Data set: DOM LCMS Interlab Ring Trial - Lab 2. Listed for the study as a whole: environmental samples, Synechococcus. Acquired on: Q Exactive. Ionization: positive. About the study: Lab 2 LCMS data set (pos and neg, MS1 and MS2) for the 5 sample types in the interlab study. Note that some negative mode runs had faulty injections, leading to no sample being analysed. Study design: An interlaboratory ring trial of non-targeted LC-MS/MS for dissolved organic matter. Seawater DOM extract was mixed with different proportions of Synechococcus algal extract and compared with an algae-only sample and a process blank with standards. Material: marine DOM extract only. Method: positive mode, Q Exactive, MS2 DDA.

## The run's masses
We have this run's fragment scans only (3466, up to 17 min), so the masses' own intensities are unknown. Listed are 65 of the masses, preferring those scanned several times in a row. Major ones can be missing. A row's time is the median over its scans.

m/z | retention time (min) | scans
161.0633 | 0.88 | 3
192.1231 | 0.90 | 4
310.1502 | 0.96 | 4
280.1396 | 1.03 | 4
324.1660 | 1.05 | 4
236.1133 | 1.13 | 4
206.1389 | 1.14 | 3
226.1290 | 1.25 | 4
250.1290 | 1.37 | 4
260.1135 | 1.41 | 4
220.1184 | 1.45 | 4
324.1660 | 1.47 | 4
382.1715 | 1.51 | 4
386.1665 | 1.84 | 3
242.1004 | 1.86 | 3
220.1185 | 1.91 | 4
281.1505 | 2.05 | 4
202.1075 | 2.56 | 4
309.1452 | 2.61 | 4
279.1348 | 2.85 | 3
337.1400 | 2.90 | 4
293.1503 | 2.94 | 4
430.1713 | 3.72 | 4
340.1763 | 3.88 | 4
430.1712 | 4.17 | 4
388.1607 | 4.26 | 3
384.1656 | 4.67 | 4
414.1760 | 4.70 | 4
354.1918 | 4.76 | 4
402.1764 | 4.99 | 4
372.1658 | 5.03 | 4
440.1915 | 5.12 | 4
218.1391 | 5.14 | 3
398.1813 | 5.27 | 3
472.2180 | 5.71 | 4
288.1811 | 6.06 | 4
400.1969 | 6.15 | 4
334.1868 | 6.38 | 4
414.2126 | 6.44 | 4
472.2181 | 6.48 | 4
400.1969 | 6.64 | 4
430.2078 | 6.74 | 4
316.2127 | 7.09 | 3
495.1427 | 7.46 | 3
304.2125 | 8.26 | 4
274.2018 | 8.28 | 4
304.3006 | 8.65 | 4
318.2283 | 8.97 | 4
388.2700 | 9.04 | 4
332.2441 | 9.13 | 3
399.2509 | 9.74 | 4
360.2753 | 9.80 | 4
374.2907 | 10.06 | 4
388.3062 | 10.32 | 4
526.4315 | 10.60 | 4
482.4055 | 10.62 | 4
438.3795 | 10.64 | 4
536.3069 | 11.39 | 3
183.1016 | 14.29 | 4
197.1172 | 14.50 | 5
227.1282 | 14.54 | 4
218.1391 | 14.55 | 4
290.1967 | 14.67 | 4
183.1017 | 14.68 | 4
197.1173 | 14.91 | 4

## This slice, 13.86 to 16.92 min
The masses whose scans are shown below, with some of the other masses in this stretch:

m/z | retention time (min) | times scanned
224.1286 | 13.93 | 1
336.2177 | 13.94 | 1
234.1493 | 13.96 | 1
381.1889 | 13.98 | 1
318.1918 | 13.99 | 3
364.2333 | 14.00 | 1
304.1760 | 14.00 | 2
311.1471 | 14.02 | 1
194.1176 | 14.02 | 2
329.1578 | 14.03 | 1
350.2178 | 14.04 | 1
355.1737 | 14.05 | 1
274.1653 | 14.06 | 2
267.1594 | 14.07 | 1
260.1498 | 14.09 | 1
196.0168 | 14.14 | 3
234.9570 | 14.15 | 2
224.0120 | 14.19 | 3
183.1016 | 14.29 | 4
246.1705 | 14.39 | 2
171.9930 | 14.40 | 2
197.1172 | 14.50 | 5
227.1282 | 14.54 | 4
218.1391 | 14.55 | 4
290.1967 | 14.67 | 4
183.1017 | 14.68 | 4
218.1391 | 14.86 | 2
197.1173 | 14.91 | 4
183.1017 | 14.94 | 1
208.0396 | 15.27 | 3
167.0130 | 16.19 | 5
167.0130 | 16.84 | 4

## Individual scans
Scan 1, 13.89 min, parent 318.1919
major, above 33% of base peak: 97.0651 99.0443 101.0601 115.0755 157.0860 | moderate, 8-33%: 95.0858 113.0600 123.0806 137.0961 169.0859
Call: Ion formula C15H28NO6+; adduct and structure open.
Assigned peaks:
- 169.0859 = C9H13O3+ (loss of C6H15NO3)
- 157.0860 = C8H13O3+ (loss of C7H15NO3)
- 115.0755 = C6H11O2+
- 113.0600 = C6H9O2+
- 101.0601 = C5H9O2+
- 99.0443 = C5H7O2+
- 97.0651 = C6H9O+
- 95.0858 = C7H11+

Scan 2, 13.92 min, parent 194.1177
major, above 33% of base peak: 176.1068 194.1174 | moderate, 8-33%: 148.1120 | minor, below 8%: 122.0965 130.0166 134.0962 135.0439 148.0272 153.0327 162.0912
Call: Best ion formula, uncertain: C11H16NO2+.
Assigned peaks:
- 194.1174 = C11H16NO2+ (precursor)
- 176.1068 = C11H14NO+ (loss of H2O)
- 148.1120 = C10H14N+ (loss of CH2O2)
- 135.0439 = C8H7O2+ (loss of C3H9N)
- 122.0965 = C8H12N+ (loss of C3H4O2)

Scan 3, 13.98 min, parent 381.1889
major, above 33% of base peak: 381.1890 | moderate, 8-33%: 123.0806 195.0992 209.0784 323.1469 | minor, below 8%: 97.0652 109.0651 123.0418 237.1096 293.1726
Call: C18H30NaO7+; most likely C18H30O7 as [M+Na]+. No structure assigned.
Assigned peaks:
- 381.1890 = C18H30NaO7+ (precursor)
- 323.1469 = C15H24NaO6+ (loss of C3H6O)
- 293.1726 = C15H26NaO4+ (loss of C3H4O3)
- 237.1096 = C11H18NaO4+ (loss of C7H12O3)
- 209.0784 = C9H14NaO4+ (loss of C9H16O3)
- 195.0992 = C9H16NaO3+ (loss of C9H14O4)
- 123.0418 = C5H8NaO2+
- 109.0651 = C7H9O+
- 97.0652 = C6H9O+

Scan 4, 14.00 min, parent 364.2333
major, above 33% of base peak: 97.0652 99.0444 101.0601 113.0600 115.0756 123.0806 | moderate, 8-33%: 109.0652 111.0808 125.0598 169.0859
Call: C17H34NO7+; most likely C17H30O7 as [M+NH4]+. No structure assigned.
Assigned peaks:
- 169.0859 = C9H13O3+
- 125.0598 = C7H9O2+
- 115.0756 = C6H11O2+
- 113.0600 = C6H9O2+
- 111.0808 = C7H11O+
- 109.0652 = C7H9O+
- 101.0601 = C5H9O2+
- 99.0444 = C5H7O2+
- 97.0652 = C6H9O+

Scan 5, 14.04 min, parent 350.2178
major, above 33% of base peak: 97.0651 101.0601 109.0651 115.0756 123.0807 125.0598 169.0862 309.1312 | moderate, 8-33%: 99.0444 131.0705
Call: C16H32NO7+; most likely C16H28O7 as [M+NH4]+. No structure assigned.
Assigned peaks:
- 169.0862 = C9H13O3+
- 131.0705 = C6H11O3+
- 125.0598 = C7H9O2+
- 115.0756 = C6H11O2+
- 109.0651 = C7H9O+
- 101.0601 = C5H9O2+
- 99.0444 = C5H7O2+
- 97.0651 = C6H9O+

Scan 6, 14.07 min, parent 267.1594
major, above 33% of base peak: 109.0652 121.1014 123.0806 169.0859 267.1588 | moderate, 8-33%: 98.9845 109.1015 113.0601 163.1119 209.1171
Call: Ion formula C15H23O4+; adduct and structure open.
Assigned peaks:
- 267.1588 = C15H23O4+ (precursor)
- 209.1171 = C12H17O3+ (loss of C3H6O)
- 169.0859 = C9H13O3+ (loss of C6H10O)
- 163.1119 = C11H15O+ (loss of C4H8O3)
- 113.0601 = C6H9O2+ (loss of C9H14O2)
- 109.1015 = C8H13+ (loss of C7H10O4)
- 109.0652 = C7H9O+ (loss of C8H14O3)

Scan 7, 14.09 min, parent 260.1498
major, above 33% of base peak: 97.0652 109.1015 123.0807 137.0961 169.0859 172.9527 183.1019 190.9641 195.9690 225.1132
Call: Best ion formula, uncertain: C12H22NO5+.
Assigned peaks:
- 225.1132 = C12H17O4+ (loss of H2O + NH3)
- 183.1019 = C10H15O3+ (loss of C2H7NO2)
- 169.0859 = C9H13O3+ (loss of C3H9NO2)
- 109.1015 = C8H13+ (loss of C4H9NO5)
- 97.0652 = C6H9O+ (loss of C6H13NO4)

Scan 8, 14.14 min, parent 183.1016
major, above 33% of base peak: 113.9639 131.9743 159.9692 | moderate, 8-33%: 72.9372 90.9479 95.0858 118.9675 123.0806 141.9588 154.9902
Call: Best ion formula, uncertain: C10H15O3+. This spectrum alone may not be enough to confirm it. Some main peaks are unassigned, so the spectrum may be mixed.

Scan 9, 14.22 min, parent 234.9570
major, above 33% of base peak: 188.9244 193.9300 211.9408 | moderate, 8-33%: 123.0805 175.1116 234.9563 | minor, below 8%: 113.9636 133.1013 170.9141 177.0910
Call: No annotation.

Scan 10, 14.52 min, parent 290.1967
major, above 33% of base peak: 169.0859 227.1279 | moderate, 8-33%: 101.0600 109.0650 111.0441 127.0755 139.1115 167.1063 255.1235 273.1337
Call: Best ion formula, uncertain: C14H28NO5+.
Assigned peaks:
- 227.1279 = C12H19O4+
- 139.1115 = C9H15O+ (loss of C5H13NO4)
- 127.0755 = C7H11O2+ (loss of C7H17NO3)
- 111.0441 = C6H7O2+
- 109.0650 = C7H9O+
- 101.0600 = C5H9O2+ (loss of C9H19NO3)

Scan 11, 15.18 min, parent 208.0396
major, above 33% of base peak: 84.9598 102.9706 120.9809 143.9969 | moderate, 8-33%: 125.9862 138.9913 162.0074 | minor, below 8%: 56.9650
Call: Reads as calcium adduct ion (CaC7H10N3O2+).

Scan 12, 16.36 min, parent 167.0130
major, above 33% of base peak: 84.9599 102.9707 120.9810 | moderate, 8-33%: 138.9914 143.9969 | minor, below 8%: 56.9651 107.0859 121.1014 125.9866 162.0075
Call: Reads as inorganic or metal-containing ion.

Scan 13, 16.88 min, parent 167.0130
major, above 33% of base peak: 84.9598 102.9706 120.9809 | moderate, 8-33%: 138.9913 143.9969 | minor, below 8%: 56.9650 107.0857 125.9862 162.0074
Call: Reads as inorganic or metal-containing ion.

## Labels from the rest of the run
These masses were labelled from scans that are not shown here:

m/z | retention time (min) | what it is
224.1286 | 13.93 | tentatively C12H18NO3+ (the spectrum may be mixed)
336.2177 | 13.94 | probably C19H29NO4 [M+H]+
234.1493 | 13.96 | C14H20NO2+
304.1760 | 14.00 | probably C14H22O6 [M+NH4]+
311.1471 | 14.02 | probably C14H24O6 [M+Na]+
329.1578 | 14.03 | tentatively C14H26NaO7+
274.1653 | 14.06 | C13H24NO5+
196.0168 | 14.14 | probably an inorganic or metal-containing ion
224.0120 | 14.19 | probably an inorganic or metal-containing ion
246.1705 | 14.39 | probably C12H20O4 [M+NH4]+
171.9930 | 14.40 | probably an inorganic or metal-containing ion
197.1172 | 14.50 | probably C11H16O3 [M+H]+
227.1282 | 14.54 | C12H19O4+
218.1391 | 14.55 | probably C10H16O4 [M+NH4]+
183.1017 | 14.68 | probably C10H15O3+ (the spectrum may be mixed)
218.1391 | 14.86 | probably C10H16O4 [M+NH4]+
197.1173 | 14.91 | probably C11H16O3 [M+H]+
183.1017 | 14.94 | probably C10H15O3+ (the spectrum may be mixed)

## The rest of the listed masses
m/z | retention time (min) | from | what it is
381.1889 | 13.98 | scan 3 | probably C18H30O7 [M+Na]+
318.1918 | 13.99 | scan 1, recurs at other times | C15H28NO6+ (perhaps background, or a peak's tail)
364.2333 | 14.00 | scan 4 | probably C17H30O7 [M+NH4]+
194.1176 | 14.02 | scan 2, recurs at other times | tentatively C11H16NO2+ (perhaps background, or a peak's tail)
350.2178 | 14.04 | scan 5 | probably C16H28O7 [M+NH4]+
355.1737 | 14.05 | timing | probably [M+Na]+ of the molecule that gives 350.2178 (C16H28O7)
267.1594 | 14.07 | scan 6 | C15H23O4+
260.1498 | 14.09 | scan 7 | tentatively C12H22NO5+
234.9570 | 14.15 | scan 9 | unknown
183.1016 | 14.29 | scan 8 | tentatively C10H15O3+ (the spectrum may be mixed)
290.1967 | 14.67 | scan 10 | tentatively C14H28NO5+
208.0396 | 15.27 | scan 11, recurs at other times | probably a calcium adduct ion (perhaps background, or a peak's tail)
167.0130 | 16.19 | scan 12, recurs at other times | probably an inorganic or metal-containing ion (perhaps background, or a peak's tail)
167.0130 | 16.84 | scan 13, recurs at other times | probably an inorganic or metal-containing ion (perhaps background, or a peak's tail)

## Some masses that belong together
- At 14.04 min, 2 masses probably come from one molecule, C16H28O7: 350.2178 [M+NH4]+ and 355.1737 [M+Na]+.